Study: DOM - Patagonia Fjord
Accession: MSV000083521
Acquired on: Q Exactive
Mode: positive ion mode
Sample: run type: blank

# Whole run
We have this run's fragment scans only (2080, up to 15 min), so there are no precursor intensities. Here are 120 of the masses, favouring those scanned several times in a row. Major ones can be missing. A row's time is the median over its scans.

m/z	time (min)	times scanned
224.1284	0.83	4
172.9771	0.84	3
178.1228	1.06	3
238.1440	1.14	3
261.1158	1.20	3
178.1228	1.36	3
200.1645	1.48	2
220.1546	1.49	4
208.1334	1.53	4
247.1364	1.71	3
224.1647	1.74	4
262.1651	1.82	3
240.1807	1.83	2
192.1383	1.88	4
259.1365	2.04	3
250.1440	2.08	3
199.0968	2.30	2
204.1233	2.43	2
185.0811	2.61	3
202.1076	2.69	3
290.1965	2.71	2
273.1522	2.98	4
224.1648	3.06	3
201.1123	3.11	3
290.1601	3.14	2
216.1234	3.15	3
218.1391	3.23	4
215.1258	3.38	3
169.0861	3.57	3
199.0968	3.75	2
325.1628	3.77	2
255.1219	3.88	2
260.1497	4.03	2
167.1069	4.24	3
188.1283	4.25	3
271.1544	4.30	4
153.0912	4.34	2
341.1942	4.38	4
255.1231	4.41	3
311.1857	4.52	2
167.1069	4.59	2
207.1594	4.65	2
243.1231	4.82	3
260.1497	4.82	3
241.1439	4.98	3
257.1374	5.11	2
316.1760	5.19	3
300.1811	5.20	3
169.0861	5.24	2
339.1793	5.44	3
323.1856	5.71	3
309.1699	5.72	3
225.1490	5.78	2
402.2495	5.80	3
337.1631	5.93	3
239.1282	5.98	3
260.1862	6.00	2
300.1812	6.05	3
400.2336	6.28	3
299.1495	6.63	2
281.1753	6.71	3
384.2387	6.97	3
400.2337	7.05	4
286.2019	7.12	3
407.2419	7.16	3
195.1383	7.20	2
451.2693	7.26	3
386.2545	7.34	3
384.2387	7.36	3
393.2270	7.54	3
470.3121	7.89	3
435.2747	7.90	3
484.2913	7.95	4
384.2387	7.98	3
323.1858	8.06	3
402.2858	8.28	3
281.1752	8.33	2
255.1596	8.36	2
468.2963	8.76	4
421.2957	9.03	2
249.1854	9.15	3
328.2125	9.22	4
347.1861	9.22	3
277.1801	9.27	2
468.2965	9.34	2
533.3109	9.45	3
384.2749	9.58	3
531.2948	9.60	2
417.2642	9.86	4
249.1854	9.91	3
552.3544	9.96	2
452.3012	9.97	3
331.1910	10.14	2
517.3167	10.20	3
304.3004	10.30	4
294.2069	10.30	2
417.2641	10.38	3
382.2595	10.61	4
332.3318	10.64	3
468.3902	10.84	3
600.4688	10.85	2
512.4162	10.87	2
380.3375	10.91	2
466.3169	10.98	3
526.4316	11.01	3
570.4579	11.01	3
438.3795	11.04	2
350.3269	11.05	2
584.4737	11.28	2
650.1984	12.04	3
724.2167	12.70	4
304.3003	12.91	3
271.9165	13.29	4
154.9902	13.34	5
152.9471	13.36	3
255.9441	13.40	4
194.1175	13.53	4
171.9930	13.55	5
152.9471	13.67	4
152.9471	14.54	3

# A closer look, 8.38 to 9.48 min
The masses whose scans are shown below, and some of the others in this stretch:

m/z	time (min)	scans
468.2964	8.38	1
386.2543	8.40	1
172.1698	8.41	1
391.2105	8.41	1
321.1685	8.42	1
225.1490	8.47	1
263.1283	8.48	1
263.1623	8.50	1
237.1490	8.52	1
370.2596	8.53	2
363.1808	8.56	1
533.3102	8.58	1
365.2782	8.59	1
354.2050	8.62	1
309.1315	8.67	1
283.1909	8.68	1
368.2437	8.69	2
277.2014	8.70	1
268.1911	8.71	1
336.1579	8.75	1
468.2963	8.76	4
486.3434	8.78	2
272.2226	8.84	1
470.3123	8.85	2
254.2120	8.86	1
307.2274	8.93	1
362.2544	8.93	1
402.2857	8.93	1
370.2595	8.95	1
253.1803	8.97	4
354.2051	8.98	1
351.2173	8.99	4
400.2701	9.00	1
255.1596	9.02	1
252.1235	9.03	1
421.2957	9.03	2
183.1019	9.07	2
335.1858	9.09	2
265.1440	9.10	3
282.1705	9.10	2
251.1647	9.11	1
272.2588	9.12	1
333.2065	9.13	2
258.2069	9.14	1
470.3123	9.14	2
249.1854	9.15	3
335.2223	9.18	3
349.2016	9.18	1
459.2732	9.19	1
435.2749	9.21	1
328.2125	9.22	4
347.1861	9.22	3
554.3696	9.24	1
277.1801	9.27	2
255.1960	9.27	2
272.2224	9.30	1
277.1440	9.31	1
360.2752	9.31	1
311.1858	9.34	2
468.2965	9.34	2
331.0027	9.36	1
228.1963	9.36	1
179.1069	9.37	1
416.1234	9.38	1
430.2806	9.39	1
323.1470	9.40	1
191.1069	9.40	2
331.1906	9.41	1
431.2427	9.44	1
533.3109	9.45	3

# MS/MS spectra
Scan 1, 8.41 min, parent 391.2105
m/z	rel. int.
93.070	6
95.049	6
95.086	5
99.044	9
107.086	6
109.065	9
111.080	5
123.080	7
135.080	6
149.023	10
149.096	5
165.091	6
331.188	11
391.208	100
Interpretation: Best ion formula, uncertain: C20H32NaO6+. Confidence 0.61.
Fragment ions: 391.208: C20H32NaO6+ (precursor); 331.188: C18H28NaO4+ loss of C2H4O2; 149.023: C8H5O3+; 111.080: C7H11O+; 109.065: C7H9O+; 107.086: C8H11+; 99.044: C5H7O2+; 95.086: C7H11+; 95.049: C6H7O+; 93.070: C7H9+

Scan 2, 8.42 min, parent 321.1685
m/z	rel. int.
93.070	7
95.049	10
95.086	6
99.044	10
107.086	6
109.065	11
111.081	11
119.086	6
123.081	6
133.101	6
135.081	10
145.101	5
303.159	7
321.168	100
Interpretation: Best ion formula, uncertain: C16H26NaO5+. This ion alone may not settle the call. Confidence 0.51.
Fragment ions: 321.168: C16H26NaO5+ (precursor); 119.086: C9H11+; 111.081: C7H11O+; 109.065: C7H9O+; 107.086: C8H11+; 99.044: C5H7O2+; 95.086: C7H11+; 95.049: C6H7O+; 93.070: C7H9+

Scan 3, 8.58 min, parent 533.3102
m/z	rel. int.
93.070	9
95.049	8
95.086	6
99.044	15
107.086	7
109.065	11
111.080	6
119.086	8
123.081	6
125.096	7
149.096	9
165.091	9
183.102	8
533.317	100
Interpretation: Fragments with one fitting formula: 119.086 C9H11+, 111.080 C7H11O+, 109.065 C7H9O+, 107.086 C8H11+, 99.044 C5H7O2+, 95.086 C7H11+, 95.049 C6H7O+, 93.070 C7H9+. Tentative formulas, best first: C30H45O8+ 0.27. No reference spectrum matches. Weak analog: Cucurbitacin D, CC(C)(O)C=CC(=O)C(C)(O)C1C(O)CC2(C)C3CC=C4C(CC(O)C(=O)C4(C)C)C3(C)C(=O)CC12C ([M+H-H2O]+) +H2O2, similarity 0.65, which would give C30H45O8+.

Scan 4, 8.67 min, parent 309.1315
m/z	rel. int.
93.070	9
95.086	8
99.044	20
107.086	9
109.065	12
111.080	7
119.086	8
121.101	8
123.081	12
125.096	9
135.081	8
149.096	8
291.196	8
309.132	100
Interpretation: Best ion formula, uncertain: C14H22NaO6+. This scan alone may not settle the call. Confidence 0.81.
Fragment ions: 309.132: C14H22NaO6+ (precursor); 119.086: C9H11+; 111.080: C7H11O+; 109.065: C7H9O+; 107.086: C8H11+; 99.044: C5H7O2+; 95.086: C7H11+; 93.070: C7H9+

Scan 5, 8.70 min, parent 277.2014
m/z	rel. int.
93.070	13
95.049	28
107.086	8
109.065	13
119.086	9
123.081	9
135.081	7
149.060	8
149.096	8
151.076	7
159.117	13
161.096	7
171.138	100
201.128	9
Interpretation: Best ion formula, uncertain: C14H29O5+. Confidence 0.72.
Chance of each structure for C14H28O5 [M+H]+: 13% 2-[2-(2-hydroxyethoxy)ethoxy]ethyl octanoate, CCCCCCCC(=O)OCCOCCOCCO; 7% 2-[2-(2-hydroxyethoxy)ethoxy]ethyl 2-ethylhexanoate, CCCCC(CC)C(=O)OCCOCCOCCO; 80% something else
Fragment ions: 171.138: C10H19O2+; 161.096: C11H13O+; 159.117: C12H15+; 151.076: C9H11O2+; 119.086: C9H11+; 109.065: C7H9O+; 107.086: C8H11+; 95.049: C6H7O+; 93.070: C7H9+

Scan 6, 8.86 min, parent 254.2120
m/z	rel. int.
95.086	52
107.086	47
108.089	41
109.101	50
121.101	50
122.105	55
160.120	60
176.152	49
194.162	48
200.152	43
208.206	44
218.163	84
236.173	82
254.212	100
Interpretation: Best ion formula, uncertain: C15H28NO2+. Much of the strong signal is not assigned to this ion.

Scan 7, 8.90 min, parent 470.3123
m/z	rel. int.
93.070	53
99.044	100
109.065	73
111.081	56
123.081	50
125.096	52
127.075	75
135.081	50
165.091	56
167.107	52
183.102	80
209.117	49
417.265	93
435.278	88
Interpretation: Ion C25H44NO7+, likely [M+NH4]+ of C25H40O7; structure open. Confidence 0.90.
Fragment ions: 417.265: C25H37O5+ loss of 2 H2O + NH3; 209.117: C12H17O3+; 183.102: C10H15O3+; 167.107: C10H15O2+; 111.081: C7H11O+; 109.065: C7H9O+; 99.044: C5H7O2+; 93.070: C7H9+

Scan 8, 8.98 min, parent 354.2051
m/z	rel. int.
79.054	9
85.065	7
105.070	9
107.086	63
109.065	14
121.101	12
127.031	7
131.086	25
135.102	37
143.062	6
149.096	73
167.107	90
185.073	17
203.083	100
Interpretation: Fragments with one fitting formula: 167.107 C10H15O2+, 135.102 C6H15O3+, 131.086 C10H11+, 109.065 C7H9O+, 107.086 C8H11+, 105.070 C8H9+, 85.065 C5H9O+, 79.054 C6H7+. No formula scored well. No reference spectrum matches.

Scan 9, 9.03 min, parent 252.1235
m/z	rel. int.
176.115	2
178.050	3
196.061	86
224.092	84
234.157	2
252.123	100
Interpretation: [M+H]+ of C13H17NO4, probably CCOC(=O)c1cc(C(=O)OCC)c(C)nc1C. Confidence 0.73.
Chance of each structure for C13H17NO4 [M+H]+: 73% CCOC(=O)c1cc(C(=O)OCC)c(C)nc1C; 8% diethyl 2-ethylpyridine-3,5-dicarboxylate, CCOC(=O)c1cnc(CC)c(C(=O)OCC)c1; 19% something else
Fragment ions: 252.123: C13H18NO4+ (precursor); 224.092: C11H14NO4+ loss of C2H4; 196.061: C9H10NO4+ loss of C4H8

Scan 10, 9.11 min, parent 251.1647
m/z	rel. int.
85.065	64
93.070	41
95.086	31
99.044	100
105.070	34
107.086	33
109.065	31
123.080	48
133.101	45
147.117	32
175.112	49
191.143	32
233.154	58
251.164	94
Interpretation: Ion C15H23O3+, likely [M+H]+ of C15H22O3; structure open. Confidence 0.79.
Fragment ions: 251.164: C15H23O3+ (precursor); 233.154: C15H21O2+ loss of H2O; 191.143: C13H19O+ loss of C2H4O2; 175.112: C12H15O+ loss of C3H8O2; 147.117: C11H15+; 109.065: C7H9O+; 107.086: C8H11+; 105.070: C8H9+; 99.044: C5H7O2+; 95.086: C7H11+; 93.070: C7H9+; 85.065: C5H9O+

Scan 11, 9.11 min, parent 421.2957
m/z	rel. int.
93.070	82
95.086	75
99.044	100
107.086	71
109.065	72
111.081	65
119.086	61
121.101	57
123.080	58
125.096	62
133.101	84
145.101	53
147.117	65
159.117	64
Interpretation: The ion is C25H41O5+. Confidence 1.00.
Fragment ions: 159.117: C12H15+; 147.117: C11H15+; 119.086: C9H11+; 111.081: C7H11O+; 109.065: C7H9O+; 107.086: C8H11+; 99.044: C5H7O2+; 95.086: C7H11+; 93.070: C7H9+

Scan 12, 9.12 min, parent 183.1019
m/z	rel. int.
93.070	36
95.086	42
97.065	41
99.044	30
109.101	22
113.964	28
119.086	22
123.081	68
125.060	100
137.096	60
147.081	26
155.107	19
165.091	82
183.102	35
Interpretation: The ion is C10H15O3+. Confidence 1.00.
Fragment ions: 183.102: C10H15O3+ (precursor); 155.107: C9H15O2+ loss of CO; 147.081: C10H11O+ loss of 2 H2O; 137.096: C9H13O+ loss of CH2O2; 125.060: C7H9O2+ loss of C3H6O; 119.086: C9H11+ loss of CH2O2 + H2O; 109.101: C8H13+ loss of C2H2O3; 99.044: C5H7O2+ loss of C5H8O; 97.065: C6H9O+ loss of C4H6O2; 95.086: C7H11+ loss of C3H4O3; 93.070: C7H9+ loss of C3H6O3

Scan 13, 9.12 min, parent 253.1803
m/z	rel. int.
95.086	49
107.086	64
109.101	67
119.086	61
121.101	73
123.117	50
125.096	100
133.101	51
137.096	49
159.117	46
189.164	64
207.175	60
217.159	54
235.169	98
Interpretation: The ion is C15H25O3+. Confidence 1.00.
Fragment ions: 235.169: C15H23O2+ loss of H2O; 217.159: C15H21O+ loss of 2 H2O; 207.175: C14H23O+ loss of CH2O2; 189.164: C14H21+ loss of CH2O2 + H2O; 159.117: C12H15+; 137.096: C9H13O+; 123.117: C9H15+; 119.086: C9H11+; 109.101: C8H13+; 107.086: C8H11+; 95.086: C7H11+

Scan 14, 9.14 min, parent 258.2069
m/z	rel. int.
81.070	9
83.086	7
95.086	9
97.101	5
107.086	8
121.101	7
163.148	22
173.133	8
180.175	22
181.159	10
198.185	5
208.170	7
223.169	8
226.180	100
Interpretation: The ion is C14H28NO3+. Confidence 1.00.
Fragment ions: 226.180: C13H24NO2+ loss of CH4O; 223.169: C14H23O2+ loss of H2O + NH3; 208.170: C13H22NO+; 198.185: C12H24NO+ loss of C2H4O2; 181.159: C12H21O+ loss of C2H7NO2; 180.175: C12H22N+ loss of C2H6O3; 173.133: C13H17+; 163.148: C12H19+; 107.086: C8H11+; 97.101: C7H13+; 95.086: C7H11+; 83.086: C6H11+; 81.070: C6H9+

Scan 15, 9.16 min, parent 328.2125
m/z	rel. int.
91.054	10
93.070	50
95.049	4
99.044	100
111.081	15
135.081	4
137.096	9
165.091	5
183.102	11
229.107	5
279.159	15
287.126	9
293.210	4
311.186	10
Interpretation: The ion is C17H30NO5+. Confidence 1.00.
Fragment ions: 311.186: C17H27O5+ loss of NH3; 279.159: C16H23O4+; 229.107: C11H17O5+ loss of C6H13N; 183.102: C10H15O3+; 137.096: C9H13O+; 111.081: C7H11O+; 99.044: C5H7O2+; 95.049: C6H7O+; 93.070: C7H9+; 91.054: C7H7+

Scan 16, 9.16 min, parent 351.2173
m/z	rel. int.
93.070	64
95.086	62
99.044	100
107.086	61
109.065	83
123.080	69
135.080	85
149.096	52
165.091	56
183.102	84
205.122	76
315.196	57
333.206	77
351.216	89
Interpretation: The ion is C20H31O5+. Confidence 1.00.
Fragment ions: 351.216: C20H31O5+ (precursor); 333.206: C20H29O4+ loss of H2O; 315.196: C20H27O3+ loss of 2 H2O; 205.122: C13H17O2+; 183.102: C10H15O3+; 109.065: C7H9O+; 107.086: C8H11+; 99.044: C5H7O2+; 95.086: C7H11+; 93.070: C7H9+

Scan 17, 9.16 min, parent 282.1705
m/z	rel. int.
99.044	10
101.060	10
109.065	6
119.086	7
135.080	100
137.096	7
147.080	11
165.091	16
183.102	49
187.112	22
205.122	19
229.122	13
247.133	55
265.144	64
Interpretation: Ion C15H24NO4+, likely [M+NH4]+ of C15H20O4; structure open. Confidence 0.99.
Fragment ions: 265.144: C15H21O4+ loss of NH3; 247.133: C15H19O3+ loss of H2O + NH3; 229.122: C15H17O2+ loss of 2 H2O + NH3; 205.122: C13H17O2+ loss of C2H7NO2; 187.112: C13H15O+; 183.102: C10H15O3+ loss of C5H9NO; 147.080: C10H11O+; 137.096: C9H13O+; 119.086: C9H11+; 109.065: C7H9O+; 101.060: C5H9O2+; 99.044: C5H7O2+

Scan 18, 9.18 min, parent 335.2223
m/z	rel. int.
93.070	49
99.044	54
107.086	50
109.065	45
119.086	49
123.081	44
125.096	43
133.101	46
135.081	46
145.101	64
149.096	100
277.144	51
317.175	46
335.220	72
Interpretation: The ion is C20H31O4+. Confidence 1.00.
Fragment ions: 335.220: C20H31O4+ (precursor); 277.144: C16H21O4+ loss of C4H10; 119.086: C9H11+; 109.065: C7H9O+; 107.086: C8H11+; 99.044: C5H7O2+; 93.070: C7H9+

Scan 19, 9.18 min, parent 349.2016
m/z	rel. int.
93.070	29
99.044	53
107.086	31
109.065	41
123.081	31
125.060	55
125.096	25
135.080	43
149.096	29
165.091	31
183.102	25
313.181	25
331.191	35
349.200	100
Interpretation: The ion is C20H29O5+. Confidence 0.99.
Fragment ions: 349.200: C20H29O5+ (precursor); 331.191: C20H27O4+ loss of H2O; 313.181: C20H25O3+ loss of 2 H2O; 183.102: C10H15O3+; 125.060: C7H9O2+; 109.065: C7H9O+; 107.086: C8H11+; 99.044: C5H7O2+; 93.070: C7H9+

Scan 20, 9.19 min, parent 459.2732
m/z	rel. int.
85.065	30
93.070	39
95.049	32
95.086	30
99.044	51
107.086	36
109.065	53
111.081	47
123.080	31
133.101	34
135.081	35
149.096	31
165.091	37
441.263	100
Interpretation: Neutral losses: H2O to 441.263. Fragments with one fitting formula: 111.081 C7H11O+, 109.065 C7H9O+, 107.086 C8H11+, 99.044 C5H7O2+, 95.086 C7H11+, 95.049 C6H7O+, 93.070 C7H9+, 85.065 C5H9O+. No formula scored well. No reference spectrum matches.

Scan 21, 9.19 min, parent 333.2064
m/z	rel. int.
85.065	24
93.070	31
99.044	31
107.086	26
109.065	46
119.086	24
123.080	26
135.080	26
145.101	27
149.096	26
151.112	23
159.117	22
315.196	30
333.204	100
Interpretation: The ion is C20H29O4+. Confidence 1.00.
Fragment ions: 333.204: C20H29O4+ (precursor); 315.196: C20H27O3+ loss of H2O; 159.117: C12H15+; 151.112: C10H15O+; 119.086: C9H11+; 109.065: C7H9O+; 107.086: C8H11+; 99.044: C5H7O2+; 93.070: C7H9+; 85.065: C5H9O+

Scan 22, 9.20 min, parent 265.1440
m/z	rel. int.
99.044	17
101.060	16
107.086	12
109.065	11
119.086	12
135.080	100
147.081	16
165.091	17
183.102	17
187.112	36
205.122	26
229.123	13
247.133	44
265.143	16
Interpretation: The ion is C15H21O4+. Confidence 1.00.
Fragment ions: 265.143: C15H21O4+ (precursor); 247.133: C15H19O3+ loss of H2O; 229.123: C15H17O2+ loss of 2 H2O; 205.122: C13H17O2+ loss of C2H4O2; 187.112: C13H15O+ loss of C2H6O3; 183.102: C10H15O3+ loss of C5H6O; 147.081: C10H11O+; 119.086: C9H11+; 109.065: C7H9O+; 107.086: C8H11+; 101.060: C5H9O2+; 99.044: C5H7O2+

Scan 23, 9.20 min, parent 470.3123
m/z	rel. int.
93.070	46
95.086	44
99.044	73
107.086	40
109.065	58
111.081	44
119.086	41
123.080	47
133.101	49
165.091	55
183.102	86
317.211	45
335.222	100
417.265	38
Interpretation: Ion C25H44NO7+, likely [M+NH4]+ of C25H40O7; structure open. Confidence 0.90.
Fragment ions: 417.265: C25H37O5+ loss of 2 H2O + NH3; 335.222: C20H31O4+; 183.102: C10H15O3+; 119.086: C9H11+; 111.081: C7H11O+; 109.065: C7H9O+; 107.086: C8H11+; 99.044: C5H7O2+; 95.086: C7H11+; 93.070: C7H9+

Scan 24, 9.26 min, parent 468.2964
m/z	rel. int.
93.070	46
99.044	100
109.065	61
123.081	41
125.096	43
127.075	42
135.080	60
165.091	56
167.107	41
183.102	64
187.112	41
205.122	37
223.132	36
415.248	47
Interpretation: Ion C25H42NO7+, likely [M+NH4]+ of C25H38O7; structure open. Confidence 0.86.
Fragment ions: 415.248: C25H35O5+ loss of 2 H2O + NH3; 223.132: C13H19O3+; 205.122: C13H17O2+; 187.112: C13H15O+; 183.102: C10H15O3+; 167.107: C10H15O2+; 109.065: C7H9O+; 99.044: C5H7O2+; 93.070: C7H9+

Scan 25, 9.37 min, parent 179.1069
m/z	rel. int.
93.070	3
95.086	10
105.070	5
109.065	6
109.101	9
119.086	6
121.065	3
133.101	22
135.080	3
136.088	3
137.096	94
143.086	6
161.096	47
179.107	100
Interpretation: The ion is C11H15O2+. Confidence 1.00.
Fragment ions: 179.107: C11H15O2+ (precursor); 161.096: C11H13O+ loss of H2O; 143.086: C11H11+ loss of 2 H2O; 137.096: C9H13O+ loss of C2H2O; 119.086: C9H11+ loss of C2H4O2; 109.101: C8H13+ loss of C3H2O2; 109.065: C7H9O+ loss of C4H6O; 105.070: C8H9+ loss of C3H6O2; 95.086: C7H11+ loss of C4H4O2

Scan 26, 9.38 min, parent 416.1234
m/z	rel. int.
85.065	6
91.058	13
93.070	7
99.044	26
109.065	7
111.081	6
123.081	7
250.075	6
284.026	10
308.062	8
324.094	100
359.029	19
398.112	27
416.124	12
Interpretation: Neutral losses: H2O to 398.112. Fragments with one fitting formula: 111.081 C7H11O+, 109.065 C7H9O+, 99.044 C5H7O2+, 93.070 C7H9+, 85.065 C5H9O+. No formula scored well. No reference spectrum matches.

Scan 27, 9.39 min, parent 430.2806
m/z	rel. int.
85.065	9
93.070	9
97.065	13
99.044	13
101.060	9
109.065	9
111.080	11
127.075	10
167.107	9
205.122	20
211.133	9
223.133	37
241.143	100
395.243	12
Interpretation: Ion C22H40NO7+, likely [M+NH4]+ of C22H36O7; structure open. Confidence 0.99.
Fragment ions: 395.243: C22H35O6+ loss of H2O + NH3; 241.143: C13H21O4+; 223.133: C13H19O3+; 211.133: C12H19O3+; 205.122: C13H17O2+; 167.107: C10H15O2+; 111.080: C7H11O+; 109.065: C7H9O+; 101.060: C5H9O2+; 99.044: C5H7O2+; 97.065: C6H9O+; 93.070: C7H9+; 85.065: C5H9O+

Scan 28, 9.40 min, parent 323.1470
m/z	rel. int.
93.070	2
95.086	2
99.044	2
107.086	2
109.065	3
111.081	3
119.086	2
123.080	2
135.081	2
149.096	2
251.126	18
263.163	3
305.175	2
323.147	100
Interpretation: Best ion formula, uncertain: C15H24NaO6+. Confidence 0.80.
Fragment ions: 323.147: C15H24NaO6+ (precursor); 251.126: C12H20NaO4+ loss of C3H4O2; 119.086: C9H11+; 111.081: C7H11O+; 109.065: C7H9O+; 107.086: C8H11+; 99.044: C5H7O2+; 95.086: C7H11+; 93.070: C7H9+

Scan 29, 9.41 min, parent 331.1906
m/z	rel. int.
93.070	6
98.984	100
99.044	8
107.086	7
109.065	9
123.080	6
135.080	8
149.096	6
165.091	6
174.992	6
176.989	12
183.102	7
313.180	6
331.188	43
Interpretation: Best ion formula, uncertain: C20H27O4+. Much of the strong signal is not assigned to this ion.

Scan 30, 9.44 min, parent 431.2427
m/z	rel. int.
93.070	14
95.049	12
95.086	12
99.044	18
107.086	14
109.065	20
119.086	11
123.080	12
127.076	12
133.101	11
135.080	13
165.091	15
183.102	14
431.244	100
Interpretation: Best ion formula, uncertain: C25H35O6+. Confidence 0.88.
Fragment ions: 431.244: C25H35O6+ (precursor); 183.102: C10H15O3+; 119.086: C9H11+; 109.065: C7H9O+; 107.086: C8H11+; 99.044: C5H7O2+; 95.086: C7H11+; 95.049: C6H7O+; 93.070: C7H9+

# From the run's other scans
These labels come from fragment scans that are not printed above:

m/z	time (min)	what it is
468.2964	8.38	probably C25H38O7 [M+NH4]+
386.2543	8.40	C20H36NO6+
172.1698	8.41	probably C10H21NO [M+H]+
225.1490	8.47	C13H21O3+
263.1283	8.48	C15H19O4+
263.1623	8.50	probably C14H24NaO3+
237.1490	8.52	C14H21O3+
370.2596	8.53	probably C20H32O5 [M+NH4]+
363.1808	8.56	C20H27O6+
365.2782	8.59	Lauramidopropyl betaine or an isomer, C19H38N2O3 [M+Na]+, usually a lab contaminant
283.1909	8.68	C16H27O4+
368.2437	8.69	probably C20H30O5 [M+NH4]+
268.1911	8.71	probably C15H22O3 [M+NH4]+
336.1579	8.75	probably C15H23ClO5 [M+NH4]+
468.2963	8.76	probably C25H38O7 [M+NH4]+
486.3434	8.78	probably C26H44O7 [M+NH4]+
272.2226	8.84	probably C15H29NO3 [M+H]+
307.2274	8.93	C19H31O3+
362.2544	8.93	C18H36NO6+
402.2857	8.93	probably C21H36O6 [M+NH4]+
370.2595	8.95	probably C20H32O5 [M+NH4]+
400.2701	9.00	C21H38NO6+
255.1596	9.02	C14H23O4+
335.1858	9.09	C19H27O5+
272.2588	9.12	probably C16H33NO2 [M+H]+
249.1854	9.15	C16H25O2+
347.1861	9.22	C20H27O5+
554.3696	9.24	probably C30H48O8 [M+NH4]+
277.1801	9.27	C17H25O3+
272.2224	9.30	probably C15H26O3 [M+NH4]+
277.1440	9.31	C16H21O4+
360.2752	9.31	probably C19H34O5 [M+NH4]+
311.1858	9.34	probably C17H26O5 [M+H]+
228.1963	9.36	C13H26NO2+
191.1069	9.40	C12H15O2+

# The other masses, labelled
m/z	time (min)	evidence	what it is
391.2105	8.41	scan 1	tentatively C20H32NaO6+
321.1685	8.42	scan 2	tentatively C16H26NaO5+
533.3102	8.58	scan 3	no label
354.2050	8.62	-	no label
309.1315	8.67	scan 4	tentatively C14H22NaO6+
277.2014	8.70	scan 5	tentatively C14H29O5+
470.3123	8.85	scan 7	probably C25H40O7 [M+NH4]+
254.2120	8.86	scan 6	tentatively C15H28NO2+ (the spectrum may be mixed)
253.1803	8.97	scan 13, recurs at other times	C15H25O3+ (perhaps background, or a peak's tail)
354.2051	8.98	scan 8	no label
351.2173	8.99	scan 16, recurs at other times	C20H31O5+ (perhaps background, or a peak's tail)
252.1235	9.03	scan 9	likely CCOC(=O)c1cc(C(=O)OCC)c(C)nc1C, C13H17NO4 [M+H]+
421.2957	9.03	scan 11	C25H41O5+
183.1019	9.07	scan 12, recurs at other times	C10H15O3+ (perhaps background, or a peak's tail)
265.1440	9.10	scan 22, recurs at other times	C15H21O4+ (perhaps background, or a peak's tail)
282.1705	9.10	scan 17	probably C15H20O4 [M+NH4]+
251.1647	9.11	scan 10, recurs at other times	probably C15H22O3 [M+H]+ (perhaps background, or a peak's tail)
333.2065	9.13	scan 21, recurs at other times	C20H29O4+ (perhaps background, or a peak's tail)
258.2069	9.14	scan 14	C14H28NO3+
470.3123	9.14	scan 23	probably C25H40O7 [M+NH4]+
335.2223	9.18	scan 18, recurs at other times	C20H31O4+ (perhaps background, or a peak's tail)
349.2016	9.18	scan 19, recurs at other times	C20H29O5+ (perhaps background, or a peak's tail)
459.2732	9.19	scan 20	no label
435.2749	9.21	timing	probably [M+H-H2O]+ of the molecule that gives 470.3123 (C25H40O7)
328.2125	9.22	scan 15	C17H30NO5+
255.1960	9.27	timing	probably [M+H]+ of the molecule that gives 272.2224 (C15H26O3)
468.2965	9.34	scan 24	probably C25H38O7 [M+NH4]+
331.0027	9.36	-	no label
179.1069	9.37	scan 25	C11H15O2+
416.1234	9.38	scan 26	no label
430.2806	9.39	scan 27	probably C22H36O7 [M+NH4]+
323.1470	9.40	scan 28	tentatively C15H24NaO6+
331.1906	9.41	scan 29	tentatively C20H27O4+ (the spectrum may be mixed)
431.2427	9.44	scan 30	tentatively C25H35O6+
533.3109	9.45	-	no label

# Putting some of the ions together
- At 9.14 min, 2 masses probably come from one molecule, C25H40O7: 470.3123 [M+NH4]+ and 435.2749 [M+H-H2O]+.
- At 9.30 min, 2 masses probably come from one molecule, C15H26O3: 272.2224 [M+NH4]+ and 255.1960 [M+H]+.